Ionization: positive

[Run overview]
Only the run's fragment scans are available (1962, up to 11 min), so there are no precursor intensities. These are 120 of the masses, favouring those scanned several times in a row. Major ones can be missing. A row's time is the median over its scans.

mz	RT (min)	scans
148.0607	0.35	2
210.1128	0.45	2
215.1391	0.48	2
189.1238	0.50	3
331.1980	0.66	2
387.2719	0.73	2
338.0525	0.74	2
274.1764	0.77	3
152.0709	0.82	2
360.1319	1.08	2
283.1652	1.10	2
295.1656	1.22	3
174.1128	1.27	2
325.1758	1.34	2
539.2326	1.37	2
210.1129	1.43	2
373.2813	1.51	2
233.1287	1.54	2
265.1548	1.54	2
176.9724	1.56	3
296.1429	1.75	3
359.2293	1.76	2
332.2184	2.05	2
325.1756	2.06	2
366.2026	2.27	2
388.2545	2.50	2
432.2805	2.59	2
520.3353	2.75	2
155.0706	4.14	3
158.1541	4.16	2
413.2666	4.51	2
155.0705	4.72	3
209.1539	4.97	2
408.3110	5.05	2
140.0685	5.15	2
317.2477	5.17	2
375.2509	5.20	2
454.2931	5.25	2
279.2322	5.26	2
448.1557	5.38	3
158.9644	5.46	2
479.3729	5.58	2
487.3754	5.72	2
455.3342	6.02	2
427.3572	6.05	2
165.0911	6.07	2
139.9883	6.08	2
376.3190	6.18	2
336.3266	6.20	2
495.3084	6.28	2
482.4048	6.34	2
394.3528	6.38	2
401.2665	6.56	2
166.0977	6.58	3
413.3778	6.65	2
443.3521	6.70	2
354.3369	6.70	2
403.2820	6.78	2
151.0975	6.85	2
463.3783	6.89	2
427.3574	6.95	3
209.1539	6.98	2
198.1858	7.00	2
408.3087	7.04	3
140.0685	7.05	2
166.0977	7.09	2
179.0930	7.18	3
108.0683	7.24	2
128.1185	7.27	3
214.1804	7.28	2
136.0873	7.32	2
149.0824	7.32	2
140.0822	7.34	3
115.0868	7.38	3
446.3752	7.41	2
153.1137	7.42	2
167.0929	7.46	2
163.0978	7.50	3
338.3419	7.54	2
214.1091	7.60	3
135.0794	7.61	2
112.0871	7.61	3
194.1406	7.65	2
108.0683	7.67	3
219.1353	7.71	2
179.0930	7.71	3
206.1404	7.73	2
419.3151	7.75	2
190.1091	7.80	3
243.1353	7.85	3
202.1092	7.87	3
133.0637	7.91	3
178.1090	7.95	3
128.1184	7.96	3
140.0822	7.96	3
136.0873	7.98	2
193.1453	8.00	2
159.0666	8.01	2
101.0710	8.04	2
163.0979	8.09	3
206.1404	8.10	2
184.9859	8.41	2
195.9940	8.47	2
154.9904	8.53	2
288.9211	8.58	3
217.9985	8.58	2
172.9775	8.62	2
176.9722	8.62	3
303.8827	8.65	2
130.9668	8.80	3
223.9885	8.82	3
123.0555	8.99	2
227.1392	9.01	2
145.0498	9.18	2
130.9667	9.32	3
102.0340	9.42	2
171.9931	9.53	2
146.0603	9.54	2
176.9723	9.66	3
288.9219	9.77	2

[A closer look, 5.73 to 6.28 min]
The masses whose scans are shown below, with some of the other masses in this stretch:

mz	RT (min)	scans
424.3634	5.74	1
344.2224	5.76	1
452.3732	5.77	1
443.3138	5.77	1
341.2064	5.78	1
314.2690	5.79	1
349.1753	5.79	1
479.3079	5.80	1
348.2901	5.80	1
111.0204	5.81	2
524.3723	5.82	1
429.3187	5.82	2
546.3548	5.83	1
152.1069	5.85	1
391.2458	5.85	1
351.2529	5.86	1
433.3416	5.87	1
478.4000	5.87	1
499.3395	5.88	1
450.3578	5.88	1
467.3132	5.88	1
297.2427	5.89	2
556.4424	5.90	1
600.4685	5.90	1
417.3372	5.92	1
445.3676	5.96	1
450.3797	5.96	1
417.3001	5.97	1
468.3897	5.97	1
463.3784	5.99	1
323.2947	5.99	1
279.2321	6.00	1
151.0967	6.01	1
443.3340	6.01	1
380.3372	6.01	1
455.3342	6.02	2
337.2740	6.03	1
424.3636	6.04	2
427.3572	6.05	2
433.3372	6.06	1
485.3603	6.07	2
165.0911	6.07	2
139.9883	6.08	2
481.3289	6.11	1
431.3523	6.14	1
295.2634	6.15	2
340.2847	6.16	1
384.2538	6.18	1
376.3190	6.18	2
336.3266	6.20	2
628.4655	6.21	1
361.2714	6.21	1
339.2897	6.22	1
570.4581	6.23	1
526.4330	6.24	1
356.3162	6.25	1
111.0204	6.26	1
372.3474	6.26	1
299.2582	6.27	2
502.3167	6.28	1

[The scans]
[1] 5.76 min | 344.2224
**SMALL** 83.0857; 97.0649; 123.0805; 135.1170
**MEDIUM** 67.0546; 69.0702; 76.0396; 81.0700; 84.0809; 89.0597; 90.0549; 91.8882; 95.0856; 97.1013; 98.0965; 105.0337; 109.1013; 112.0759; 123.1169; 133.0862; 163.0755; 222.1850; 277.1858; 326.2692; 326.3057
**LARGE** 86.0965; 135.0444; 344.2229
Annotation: Likely formula C21H29NO3 ([M+H]+, ion C21H30NO3+). (p = 0.96). Class: Benzodioxoles.
Peak assignments:
344.2229 C21H30NO3+ precursor
222.1850 C14H24NO+
163.0755 C10H11O2+
135.1170 C10H15+
135.0444 C8H7O2+
123.1169 C9H15+
123.0805 C8H11O+
112.0759 C6H10NO+
109.1013 C8H13+
105.0337 C7H5O+
98.0965 C6H12N+
97.1013 C7H13+
97.0649 C6H9O+
95.0856 C7H11+
90.0549 C3H8NO2+
86.0965 C5H12N+
84.0809 C5H10N+
83.0857 C6H11+
81.0700 C6H9+
76.0396 C2H6NO2+
69.0702 C5H9+
67.0546 C5H7+

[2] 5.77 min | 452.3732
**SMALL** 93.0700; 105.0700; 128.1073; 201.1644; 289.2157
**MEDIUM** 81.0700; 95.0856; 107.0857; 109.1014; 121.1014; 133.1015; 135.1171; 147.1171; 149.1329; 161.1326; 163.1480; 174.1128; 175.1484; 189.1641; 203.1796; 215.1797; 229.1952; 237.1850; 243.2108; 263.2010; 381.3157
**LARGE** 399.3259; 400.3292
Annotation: Likely formula C27H46O4 ([M+NH4]+, ion C27H50NO4+). (p = 0.93). Class: Steroids and steroid derivatives.
Ranked candidates for C27H46O4 [M+NH4]+:
3beta,7beta-Dihydroxy-5beta-cholestan-26-oic acid, CC(CCCC(C)C1CCC2C3C(O)CC4CC(O)CCC4(C)C3CCC12C)C(=O)O: 29%
3beta,12alpha-Dihydroxy-5beta-cholestan-26-oic acid, CC(CCCC(C)C1CCC2C3CCC4CC(O)CCC4(C)C3CC(O)C12C)C(=O)O: 10%
other: 61%
Peak assignments:
399.3259 C27H43O2+
381.3157 C27H41O+
263.2010 C17H27O2+
243.2108 C18H27+
237.1850 C15H25O2+
229.1952 C17H25+
215.1797 C16H23+
203.1796 C15H23+
201.1644 C15H21+
189.1641 C14H21+
175.1484 C13H19+
174.1128 C8H16NO3+
163.1480 C12H19+
161.1326 C12H17+
149.1329 C11H17+
147.1171 C11H15+
135.1171 C10H15+
133.1015 C10H13+
121.1014 C9H13+
109.1014 C8H13+
107.0857 C8H11+
105.0700 C8H9+
95.0856 C7H11+
93.0700 C7H9+
81.0700 C6H9+

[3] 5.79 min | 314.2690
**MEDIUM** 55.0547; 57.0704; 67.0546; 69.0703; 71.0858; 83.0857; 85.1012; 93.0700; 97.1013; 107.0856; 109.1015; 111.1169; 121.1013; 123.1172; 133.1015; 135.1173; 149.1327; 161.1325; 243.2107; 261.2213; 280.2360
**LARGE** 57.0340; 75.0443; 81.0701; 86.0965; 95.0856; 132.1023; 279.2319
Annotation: Composition C18H36NO3+; not identified further. (p = 1.00).
Peak assignments:
279.2319 C18H31O2+
261.2213 C18H29O+
243.2107 C18H27+
161.1325 C12H17+
149.1327 C11H17+
135.1173 C10H15+
133.1015 C10H13+
123.1172 C9H15+
121.1013 C9H13+
111.1169 C8H15+
109.1015 C8H13+
107.0856 C8H11+
97.1013 C7H13+
95.0856 C7H11+
93.0700 C7H9+
85.1012 C6H13+
83.0857 C6H11+
81.0701 C6H9+
75.0443 C3H7O2+
71.0858 C5H11+
69.0703 C5H9+
67.0546 C5H7+
57.0704 C4H9+
57.0340 C3H5O+
55.0547 C4H7+

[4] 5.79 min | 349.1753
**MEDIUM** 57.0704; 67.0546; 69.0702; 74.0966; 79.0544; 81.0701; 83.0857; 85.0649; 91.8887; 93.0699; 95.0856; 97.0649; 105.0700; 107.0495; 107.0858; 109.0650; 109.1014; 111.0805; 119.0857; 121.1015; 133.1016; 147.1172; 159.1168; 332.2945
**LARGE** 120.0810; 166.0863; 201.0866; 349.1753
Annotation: Small ions: 159.1168 C12H15+, 147.1172 C11H15+, 133.1016 C10H13+, 121.1015 C9H13+, 120.0810 C8H10N+, 119.0857 C9H11+, 111.0805 C7H11O+, 109.1014 C8H13+, 109.0650 C7H9O+, 107.0858 C8H11+, 107.0495 C7H7O+, 105.0700 C8H9+, 97.0649 C6H9O+, 95.0856 C7H11+, 93.0699 C7H9+, 85.0649 C5H9O+, 83.0857 C6H11+, 81.0701 C6H9+, 79.0544 C6H7+, 74.0966 C4H12N+, 69.0702 C5H9+, 67.0546 C5H7+, 57.0704 C4H9+. Formula: undetermined. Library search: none.

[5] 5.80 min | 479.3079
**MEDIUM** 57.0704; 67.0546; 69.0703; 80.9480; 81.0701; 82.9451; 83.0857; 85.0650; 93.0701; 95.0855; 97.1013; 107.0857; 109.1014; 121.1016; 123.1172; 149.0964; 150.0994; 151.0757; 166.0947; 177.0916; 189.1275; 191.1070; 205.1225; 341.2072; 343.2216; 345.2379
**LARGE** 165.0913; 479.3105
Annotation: Small ions: 165.0913 C10H13O2+, 151.0757 C9H11O2+, 149.0964 C10H13O+, 123.1172 C9H15+, 121.1016 C9H13+, 109.1014 C8H13+, 107.0857 C8H11+, 97.1013 C7H13+, 95.0855 C7H11+, 93.0701 C7H9+, 85.0650 C5H9O+, 83.0857 C6H11+, 81.0701 C6H9+, 69.0703 C5H9+, 67.0546 C5H7+, 57.0704 C4H9+. Ranked ion formulas (unconfirmed): C21H43N4O8+, score 0.50. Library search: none.

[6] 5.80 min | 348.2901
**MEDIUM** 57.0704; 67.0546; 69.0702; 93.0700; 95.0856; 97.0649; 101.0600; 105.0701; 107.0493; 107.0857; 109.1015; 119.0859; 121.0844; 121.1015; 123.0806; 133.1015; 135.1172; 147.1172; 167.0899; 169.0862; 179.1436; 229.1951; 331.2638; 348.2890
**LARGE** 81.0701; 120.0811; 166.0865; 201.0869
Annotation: Tentative composition C22H38NO2+. (p = 0.86).
Peak assignments:
348.2890 C22H38NO2+ precursor
331.2638 C22H35O2+
229.1951 C17H25+
179.1436 C12H19O+
166.0865 C9H12NO2+
147.1172 C11H15+
135.1172 C10H15+
133.1015 C10H13+
123.0806 C8H11O+
121.1015 C9H13+
120.0811 C8H10N+
119.0859 C9H11+
109.1015 C8H13+
107.0857 C8H11+
107.0493 C7H7O+
105.0701 C8H9+
101.0600 C5H9O2+
97.0649 C6H9O+
95.0856 C7H11+
93.0700 C7H9+
81.0701 C6H9+
69.0702 C5H9+
67.0546 C5H7+
57.0704 C4H9+

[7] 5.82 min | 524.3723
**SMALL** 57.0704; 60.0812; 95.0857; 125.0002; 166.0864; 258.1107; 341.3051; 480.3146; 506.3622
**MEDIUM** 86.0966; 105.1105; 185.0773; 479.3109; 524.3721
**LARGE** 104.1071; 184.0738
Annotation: Fragments are those of a lysophosphatidylcholine. Mass fits LPC 18:0, C26H54NO7P, as [M+H]+. The spectrum gives chain length, not branching or attachment site.
Peak assignments:
524.3721 C26H55NO7P+ precursor
184.0738 C5H15NO4P+
125.0002 C2H6O4P+
104.1071 C5H14NO+
86.0966 C5H12N+
60.0812 C3H10N+

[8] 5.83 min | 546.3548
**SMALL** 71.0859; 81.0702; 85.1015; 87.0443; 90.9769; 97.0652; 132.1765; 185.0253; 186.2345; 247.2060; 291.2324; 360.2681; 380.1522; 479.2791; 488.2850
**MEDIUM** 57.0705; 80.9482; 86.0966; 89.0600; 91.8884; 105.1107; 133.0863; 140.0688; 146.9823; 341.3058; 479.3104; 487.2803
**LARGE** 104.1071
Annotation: Appears at about the same time as scan 7, and the two masses fit one molecule, C26H54NO7P, as [M+H]+ there and [M+Na]+ here. Level 3: C26H54NO7P | [M+Na]+ | LPC 18:0 or isomer. Branching and the place of the chain on the backbone are not determined. (lysophosphatidylcholine).
Peak assignments:
487.2803 C23H45NaO7P+
341.3058 C21H41O3+
146.9823 C2H5NaO4P+
104.1071 C5H14NO+
86.0966 C5H12N+
85.1015 C6H13+
81.0702 C6H9+
71.0859 C5H11+
57.0705 C4H9+

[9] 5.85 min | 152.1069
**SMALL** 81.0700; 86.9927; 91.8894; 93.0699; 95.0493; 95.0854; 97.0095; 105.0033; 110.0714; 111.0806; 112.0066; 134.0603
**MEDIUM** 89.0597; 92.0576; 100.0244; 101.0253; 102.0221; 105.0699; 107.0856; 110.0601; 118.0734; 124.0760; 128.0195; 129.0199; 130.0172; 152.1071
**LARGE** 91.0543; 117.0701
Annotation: Composition C9H14NO+; not identified further. (p = 1.00).
Peak assignments:
152.1071 C9H14NO+ precursor
124.0760 C7H10NO+
117.0701 C9H9+
111.0806 C7H11O+
110.0601 C6H8NO+
107.0856 C8H11+
105.0699 C8H9+
95.0854 C7H11+
91.0543 C7H7+

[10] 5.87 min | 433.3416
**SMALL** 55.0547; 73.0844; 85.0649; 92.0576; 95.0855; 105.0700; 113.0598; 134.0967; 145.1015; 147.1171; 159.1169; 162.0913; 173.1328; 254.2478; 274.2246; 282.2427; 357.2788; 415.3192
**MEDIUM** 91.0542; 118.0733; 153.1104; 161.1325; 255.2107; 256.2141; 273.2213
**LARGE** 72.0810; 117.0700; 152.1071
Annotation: Likely formula C26H44N2O3 ([M+H]+, ion C26H45N2O3+). This scan alone may not settle the call. (p = 0.76).
Ranked candidates for C26H44N2O3 [M+H]+:
CCCCCCCCCCCC(=O)NC(C(=O)NC(CO)Cc1ccccc1)C(C)C (in silico): 18%
other: 82%
Peak assignments:
273.2213 C19H29O+
255.2107 C19H27+
161.1325 C12H17+
152.1071 C9H14NO+
147.1171 C11H15+
117.0700 C9H9+
91.0542 C7H7+
72.0810 C4H10N+

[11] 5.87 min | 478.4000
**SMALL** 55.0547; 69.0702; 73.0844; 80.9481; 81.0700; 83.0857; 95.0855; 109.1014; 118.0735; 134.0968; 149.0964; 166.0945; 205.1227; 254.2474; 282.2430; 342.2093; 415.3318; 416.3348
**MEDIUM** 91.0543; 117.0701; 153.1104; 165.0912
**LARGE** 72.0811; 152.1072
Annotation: Small ions: 152.1072 C9H14NO+, 117.0701 C9H9+, 91.0543 C7H7+, 72.0811 C4H10N+. Ranked ion formulas (unconfirmed): C28H52N3O3+, score 0.32. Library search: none.

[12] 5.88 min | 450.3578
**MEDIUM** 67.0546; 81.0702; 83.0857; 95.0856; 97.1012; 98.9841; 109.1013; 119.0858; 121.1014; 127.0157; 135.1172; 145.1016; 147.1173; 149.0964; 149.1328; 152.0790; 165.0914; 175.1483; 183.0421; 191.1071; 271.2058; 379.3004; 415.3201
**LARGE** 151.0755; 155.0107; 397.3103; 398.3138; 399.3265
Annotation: Likely formula C27H44O4 ([M+NH4]+, ion C27H48NO4+). (p = 1.00).
Ranked candidates for C27H44O4 [M+NH4]+:
Calcitetrol, C=C1C(=CC=C2CCCC3(C)C2CCC3C(C)CCC(O)C(C)(C)O)CC(O)CC1O: 40%
3beta,7alpha-Dihydroxy-5-cholestenoate, CC(CCCC(C)C1CCC2C3C(O)C=C4CC(O)CCC4(C)C3CCC12C)C(=O)O: 17%
Cc1cc(O)cc2c1OC(C)(CCCC(C)CCCC(C)CCCC(C)C(=O)O)CC2: 4%
Cc1c(C)c2c(c(C)c1O)CCC(C)(CCCC(C)CCCC(C)CCCC(=O)O)O2: 3%
other: 36%
Peak assignments:
415.3201 C27H43O3+
397.3103 C27H41O2+
379.3004 C27H39O+
191.1071 C12H15O2+
175.1483 C13H19+
165.0914 C10H13O2+
151.0755 C9H11O2+
149.1328 C11H17+
149.0964 C10H13O+
147.1173 C11H15+
145.1016 C11H13+
135.1172 C10H15+
121.1014 C9H13+
119.0858 C9H11+
109.1013 C8H13+
97.1012 C7H13+
95.0856 C7H11+
83.0857 C6H11+
81.0702 C6H9+
67.0546 C5H7+

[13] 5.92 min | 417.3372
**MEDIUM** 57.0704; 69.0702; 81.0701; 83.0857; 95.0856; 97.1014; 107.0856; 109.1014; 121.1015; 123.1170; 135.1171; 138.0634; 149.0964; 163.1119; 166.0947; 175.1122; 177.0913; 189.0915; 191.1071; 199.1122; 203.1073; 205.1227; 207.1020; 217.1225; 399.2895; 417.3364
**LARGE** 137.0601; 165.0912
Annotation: Composition C27H45O3+; not identified further. (p = 0.99).
Peak assignments:
417.3364 C27H45O3+ precursor
217.1225 C14H17O2+
207.1020 C12H15O3+
205.1227 C13H17O2+
203.1073 C13H15O2+
199.1122 C14H15O+
191.1071 C12H15O2+
189.0915 C12H13O2+
177.0913 C11H13O2+
175.1122 C12H15O+
165.0912 C10H13O2+
163.1119 C11H15O+
149.0964 C10H13O+
137.0601 C8H9O2+
135.1171 C10H15+
123.1170 C9H15+
121.1015 C9H13+
109.1014 C8H13+
107.0856 C8H11+
97.1014 C7H13+
95.0856 C7H11+
83.0857 C6H11+
81.0701 C6H9+
69.0702 C5H9+
57.0704 C4H9+

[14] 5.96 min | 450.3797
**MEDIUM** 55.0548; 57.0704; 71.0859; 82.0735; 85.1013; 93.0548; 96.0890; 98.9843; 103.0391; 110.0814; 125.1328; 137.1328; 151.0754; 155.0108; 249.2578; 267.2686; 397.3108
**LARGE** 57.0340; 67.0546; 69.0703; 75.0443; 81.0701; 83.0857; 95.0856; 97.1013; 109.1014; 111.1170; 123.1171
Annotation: Likely formula C24H48O6 ([M+NH4]+, ion C24H52NO6+). (p = 0.96). Class: Fatty Acyls.
Peak assignments:
151.0754 C9H11O2+
137.1328 C10H17+
125.1328 C9H17+
123.1171 C9H15+
111.1170 C8H15+
109.1014 C8H13+
103.0391 C4H7O3+
97.1013 C7H13+
95.0856 C7H11+
93.0548 C3H9O3+
85.1013 C6H13+
83.0857 C6H11+
81.0701 C6H9+
75.0443 C3H7O2+
71.0859 C5H11+
69.0703 C5H9+
67.0546 C5H7+
57.0704 C4H9+
57.0340 C3H5O+
55.0548 C4H7+

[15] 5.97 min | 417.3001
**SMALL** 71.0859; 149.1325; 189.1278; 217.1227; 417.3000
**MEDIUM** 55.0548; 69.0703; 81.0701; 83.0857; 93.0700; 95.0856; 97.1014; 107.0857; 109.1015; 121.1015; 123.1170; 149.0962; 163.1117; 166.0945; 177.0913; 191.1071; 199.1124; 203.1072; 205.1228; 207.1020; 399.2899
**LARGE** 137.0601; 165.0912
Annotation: Tentative composition C26H41O4+. (p = 0.76).
Peak assignments:
417.3000 C26H41O4+ precursor
399.2899 C26H39O3+
217.1227 C14H17O2+
207.1020 C12H15O3+
205.1228 C13H17O2+
203.1072 C13H15O2+
199.1124 C14H15O+
191.1071 C12H15O2+
189.1278 C13H17O+
177.0913 C11H13O2+
165.0912 C10H13O2+
163.1117 C11H15O+
149.1325 C11H17+
149.0962 C10H13O+
137.0601 C8H9O2+
123.1170 C9H15+
121.1015 C9H13+
109.1015 C8H13+
107.0857 C8H11+
97.1014 C7H13+
95.0856 C7H11+
93.0700 C7H9+
83.0857 C6H11+
81.0701 C6H9+
71.0859 C5H11+
69.0703 C5H9+
55.0548 C4H7+

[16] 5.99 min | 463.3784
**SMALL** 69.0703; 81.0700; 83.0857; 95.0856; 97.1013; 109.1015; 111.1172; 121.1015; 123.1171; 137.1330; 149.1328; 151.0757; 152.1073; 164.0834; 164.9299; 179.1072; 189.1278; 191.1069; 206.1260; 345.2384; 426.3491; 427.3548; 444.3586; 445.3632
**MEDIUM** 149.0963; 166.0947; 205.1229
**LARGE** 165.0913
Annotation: Likely formula C29H50O4 ([M+H]+, ion C29H51O4+). (p = 0.77).
Peak assignments:
205.1229 C13H17O2+
165.0913 C10H13O2+
149.0963 C10H13O+

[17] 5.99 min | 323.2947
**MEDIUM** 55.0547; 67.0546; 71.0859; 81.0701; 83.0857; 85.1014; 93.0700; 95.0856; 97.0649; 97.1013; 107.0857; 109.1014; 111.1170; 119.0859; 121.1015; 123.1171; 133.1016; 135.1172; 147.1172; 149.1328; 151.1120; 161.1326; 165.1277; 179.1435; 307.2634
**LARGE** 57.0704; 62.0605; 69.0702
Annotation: Composition C21H39O2+; not identified further. (p = 1.00). Class: Fatty Acyls.
Peak assignments:
307.2634 C20H35O2+
179.1435 C12H19O+
165.1277 C11H17O+
161.1326 C12H17+
151.1120 C10H15O+
149.1328 C11H17+
147.1172 C11H15+
135.1172 C10H15+
133.1016 C10H13+
123.1171 C9H15+
121.1015 C9H13+
119.0859 C9H11+
111.1170 C8H15+
109.1014 C8H13+
107.0857 C8H11+
97.1013 C7H13+
97.0649 C6H9O+
95.0856 C7H11+
93.0700 C7H9+
85.1014 C6H13+
83.0857 C6H11+
81.0701 C6H9+
71.0859 C5H11+
69.0702 C5H9+
67.0546 C5H7+
57.0704 C4H9+
55.0547 C4H7+

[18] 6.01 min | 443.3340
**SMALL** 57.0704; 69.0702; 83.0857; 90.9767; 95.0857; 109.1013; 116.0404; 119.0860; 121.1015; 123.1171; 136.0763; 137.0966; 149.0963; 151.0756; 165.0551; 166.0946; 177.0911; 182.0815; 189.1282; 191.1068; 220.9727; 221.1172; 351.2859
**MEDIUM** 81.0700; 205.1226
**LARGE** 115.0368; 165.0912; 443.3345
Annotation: Tentative composition C23H48NaO6+. Another ion of the same compound would help confirm this. (p = 0.53).
Peak assignments:
443.3345 C23H48NaO6+ precursor
165.0912 C10H13O2+
149.0963 C10H13O+
115.0368 C3H8NaO3+
95.0857 C7H11+
81.0700 C6H9+

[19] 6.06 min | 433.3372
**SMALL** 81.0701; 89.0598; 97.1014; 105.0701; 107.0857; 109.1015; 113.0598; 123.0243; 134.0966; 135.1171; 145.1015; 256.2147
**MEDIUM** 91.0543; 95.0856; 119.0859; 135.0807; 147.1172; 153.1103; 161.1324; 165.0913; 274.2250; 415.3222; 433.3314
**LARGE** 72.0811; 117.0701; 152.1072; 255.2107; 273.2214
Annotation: Small ions: 161.1324 C12H17+, 152.1072 C9H14NO+, 147.1172 C11H15+, 135.0807 C9H11O+, 119.0859 C9H11+, 117.0701 C9H9+, 95.0856 C7H11+, 91.0543 C7H7+, 72.0811 C4H10N+. Formula: undetermined. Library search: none.

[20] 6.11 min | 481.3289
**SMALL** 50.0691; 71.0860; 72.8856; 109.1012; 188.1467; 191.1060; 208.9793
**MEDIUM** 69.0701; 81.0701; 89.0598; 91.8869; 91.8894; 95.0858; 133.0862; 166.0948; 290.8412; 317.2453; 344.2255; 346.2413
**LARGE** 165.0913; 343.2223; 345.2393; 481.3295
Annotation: Tentative composition C29H46NaO4+.

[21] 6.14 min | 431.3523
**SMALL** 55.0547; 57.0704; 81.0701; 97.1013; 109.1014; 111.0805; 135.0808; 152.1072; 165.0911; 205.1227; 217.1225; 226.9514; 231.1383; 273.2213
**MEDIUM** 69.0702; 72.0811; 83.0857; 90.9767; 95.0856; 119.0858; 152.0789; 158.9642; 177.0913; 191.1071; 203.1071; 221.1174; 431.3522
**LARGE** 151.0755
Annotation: Composition C28H47O3+; not identified further. (p = 1.00). Class: Prenol lipids.
Peak assignments:
431.3522 C28H47O3+ precursor
231.1383 C15H19O2+
221.1174 C13H17O3+
217.1225 C14H17O2+
205.1227 C13H17O2+
203.1071 C13H15O2+
191.1071 C12H15O2+
177.0913 C11H13O2+
151.0755 C9H11O2+
135.0808 C9H11O+
119.0858 C9H11+
109.1014 C8H13+
95.0856 C7H11+
83.0857 C6H11+
81.0701 C6H9+
69.0702 C5H9+

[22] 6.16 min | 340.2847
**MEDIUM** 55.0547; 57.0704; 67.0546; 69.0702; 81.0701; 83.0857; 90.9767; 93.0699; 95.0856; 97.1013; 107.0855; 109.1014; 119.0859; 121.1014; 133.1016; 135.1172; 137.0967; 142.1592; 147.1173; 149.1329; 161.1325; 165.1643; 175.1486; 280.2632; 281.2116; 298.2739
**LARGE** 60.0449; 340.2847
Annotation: Composition C20H38NO3+; not identified further. (p = 1.00).
Peak assignments:
340.2847 C20H38NO3+ precursor
298.2739 C18H36NO2+
281.2116 C17H29O3+
280.2632 C18H34NO+
175.1486 C13H19+
165.1643 C12H21+
161.1325 C12H17+
149.1329 C11H17+
147.1173 C11H15+
142.1592 C9H20N+
137.0967 C9H13O+
135.1172 C10H15+
133.1016 C10H13+
121.1014 C9H13+
119.0859 C9H11+
109.1014 C8H13+
107.0855 C8H11+
97.1013 C7H13+
95.0856 C7H11+
93.0699 C7H9+
83.0857 C6H11+
81.0701 C6H9+
69.0702 C5H9+
67.0546 C5H7+
60.0449 C2H6NO+
57.0704 C4H9+
55.0547 C4H7+

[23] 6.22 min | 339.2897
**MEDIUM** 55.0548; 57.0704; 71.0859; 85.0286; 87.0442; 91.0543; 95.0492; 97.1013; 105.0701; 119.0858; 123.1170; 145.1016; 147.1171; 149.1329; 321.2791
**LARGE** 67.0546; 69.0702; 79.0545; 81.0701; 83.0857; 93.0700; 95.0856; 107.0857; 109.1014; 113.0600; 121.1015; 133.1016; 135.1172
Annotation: Composition C21H39O3+; not identified further. (p = 1.00).
Peak assignments:
321.2791 C21H37O2+
149.1329 C11H17+
147.1171 C11H15+
145.1016 C11H13+
135.1172 C10H15+
133.1016 C10H13+
123.1170 C9H15+
121.1015 C9H13+
119.0858 C9H11+
113.0600 C6H9O2+
109.1014 C8H13+
107.0857 C8H11+
105.0701 C8H9+
97.1013 C7H13+
95.0856 C7H11+
95.0492 C6H7O+
93.0700 C7H9+
91.0543 C7H7+
87.0442 C4H7O2+
85.0286 C4H5O2+
83.0857 C6H11+
81.0701 C6H9+
79.0545 C6H7+
71.0859 C5H11+
69.0702 C5H9+
67.0546 C5H7+
57.0704 C4H9+
55.0548 C4H7+

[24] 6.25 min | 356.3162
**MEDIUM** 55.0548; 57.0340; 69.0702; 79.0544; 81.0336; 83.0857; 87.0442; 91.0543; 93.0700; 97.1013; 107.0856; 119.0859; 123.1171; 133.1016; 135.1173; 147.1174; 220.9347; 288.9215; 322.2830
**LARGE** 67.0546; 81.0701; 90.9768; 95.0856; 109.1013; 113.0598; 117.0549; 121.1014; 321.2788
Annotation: Likely formula C21H38O3 ([M+NH4]+, ion C21H42NO3+). (p = 0.95).
Ranked candidates for C21H38O3 [M+NH4]+:
1,2-dihydroxyhenicosa-12,15-dien-4-one, CCCCCC=CCC=CCCCCCCCC(=O)CC(O)CO: 10%
18-oxononadec-11-en-7-yl acetate, CCCCCCC(CCCC=CCCCCCC(C)=O)OC(C)=O: 4%
other: 86%
Peak assignments:
321.2788 C21H37O2+
147.1174 C11H15+
135.1173 C10H15+
133.1016 C10H13+
123.1171 C9H15+
121.1014 C9H13+
119.0859 C9H11+
117.0549 C5H9O3+
113.0598 C6H9O2+
109.1013 C8H13+
107.0856 C8H11+
97.1013 C7H13+
95.0856 C7H11+
93.0700 C7H9+
91.0543 C7H7+
87.0442 C4H7O2+
83.0857 C6H11+
81.0701 C6H9+
81.0336 C5H5O+
79.0544 C6H7+
69.0702 C5H9+
67.0546 C5H7+
57.0340 C3H5O+
55.0548 C4H7+

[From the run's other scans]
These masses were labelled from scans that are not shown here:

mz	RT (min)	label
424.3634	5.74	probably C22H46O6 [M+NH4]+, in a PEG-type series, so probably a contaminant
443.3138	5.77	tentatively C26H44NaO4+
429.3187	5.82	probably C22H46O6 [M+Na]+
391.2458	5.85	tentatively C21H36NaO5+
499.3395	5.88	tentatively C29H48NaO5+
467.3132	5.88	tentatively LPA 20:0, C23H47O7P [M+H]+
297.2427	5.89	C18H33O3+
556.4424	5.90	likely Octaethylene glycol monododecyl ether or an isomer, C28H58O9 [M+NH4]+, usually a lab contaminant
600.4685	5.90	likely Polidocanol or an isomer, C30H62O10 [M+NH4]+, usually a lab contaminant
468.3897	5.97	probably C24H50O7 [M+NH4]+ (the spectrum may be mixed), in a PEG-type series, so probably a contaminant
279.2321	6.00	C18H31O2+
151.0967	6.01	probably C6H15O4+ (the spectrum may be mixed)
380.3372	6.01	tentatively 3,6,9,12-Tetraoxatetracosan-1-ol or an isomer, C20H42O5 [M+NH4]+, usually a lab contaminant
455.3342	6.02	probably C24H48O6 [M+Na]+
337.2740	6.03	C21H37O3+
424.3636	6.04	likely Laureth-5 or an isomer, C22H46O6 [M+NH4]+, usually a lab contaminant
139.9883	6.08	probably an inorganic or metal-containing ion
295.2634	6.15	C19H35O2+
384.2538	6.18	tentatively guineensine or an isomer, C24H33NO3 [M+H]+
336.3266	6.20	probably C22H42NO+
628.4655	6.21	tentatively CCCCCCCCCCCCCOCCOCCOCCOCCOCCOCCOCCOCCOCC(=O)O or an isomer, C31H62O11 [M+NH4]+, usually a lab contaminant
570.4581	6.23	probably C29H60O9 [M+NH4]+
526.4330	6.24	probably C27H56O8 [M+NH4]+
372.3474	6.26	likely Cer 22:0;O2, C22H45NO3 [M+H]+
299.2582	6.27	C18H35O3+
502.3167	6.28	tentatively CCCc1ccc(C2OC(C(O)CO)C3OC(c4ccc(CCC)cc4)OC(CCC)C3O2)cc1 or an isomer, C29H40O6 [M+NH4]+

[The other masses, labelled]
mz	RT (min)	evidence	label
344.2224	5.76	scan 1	probably C21H29NO3 [M+H]+
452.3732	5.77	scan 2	probably C27H46O4 [M+NH4]+
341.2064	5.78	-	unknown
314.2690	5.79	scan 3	C18H36NO3+
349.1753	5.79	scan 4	unknown
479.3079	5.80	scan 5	unknown
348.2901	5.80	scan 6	tentatively C22H38NO2+
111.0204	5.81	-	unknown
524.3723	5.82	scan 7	LPC 18:0, C26H54NO7P [M+H]+
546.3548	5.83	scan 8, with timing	probably [M+Na]+ of the molecule that gives 524.3723 (LPC 18:0)
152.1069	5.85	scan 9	C9H14NO+
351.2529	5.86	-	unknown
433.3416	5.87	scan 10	probably C26H44N2O3 [M+H]+
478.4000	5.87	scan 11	unknown
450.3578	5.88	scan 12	probably C27H44O4 [M+NH4]+
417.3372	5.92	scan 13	C27H45O3+
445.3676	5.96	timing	probably [M+H-H2O]+ of the molecule that gives 463.3784 (C29H50O4)
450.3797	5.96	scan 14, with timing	probably [M+NH4]+ of the molecule that gives 455.3342 (C24H48O6)
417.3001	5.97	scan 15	tentatively C26H41O4+
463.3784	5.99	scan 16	probably C29H50O4 [M+H]+
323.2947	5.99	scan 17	C21H39O2+
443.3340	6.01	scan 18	tentatively C23H48NaO6+
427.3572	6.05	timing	probably [M+H-2H2O]+ of the molecule that gives 463.3784 (C29H50O4)
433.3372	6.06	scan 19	unknown
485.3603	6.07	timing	probably [M+Na]+ of the molecule that gives 463.3784 (C29H50O4)
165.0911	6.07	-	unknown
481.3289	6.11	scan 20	tentatively C29H46NaO4+
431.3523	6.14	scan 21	C28H47O3+
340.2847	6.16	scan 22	C20H38NO3+
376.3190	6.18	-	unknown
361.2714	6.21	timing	probably [M+Na]+ of the molecule that gives 356.3162 (C21H38O3)
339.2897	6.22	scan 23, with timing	probably [M+H]+ of the molecule that gives 356.3162 (C21H38O3)
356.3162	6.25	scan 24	probably C21H38O3 [M+NH4]+
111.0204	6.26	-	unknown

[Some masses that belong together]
- At 5.82 min, 2 masses probably come from one molecule, LPC 18:0 (C26H54NO7P): 524.3723 [M+H]+ and 546.3548 [M+Na]+.
- At 5.99 min, 4 masses probably come from one molecule, C29H50O4: 463.3784 [M+H]+, 485.3603 [M+Na]+, 445.3676 [M+H-H2O]+ and 427.3572 [M+H-2H2O]+.
- At 6.02 min, 2 masses probably come from one molecule, C24H48O6: 455.3342 [M+Na]+ and 450.3797 [M+NH4]+.
- At 6.25 min, 3 masses probably come from one molecule, C21H38O3: 356.3162 [M+NH4]+, 339.2897 [M+H]+ and 361.2714 [M+Na]+.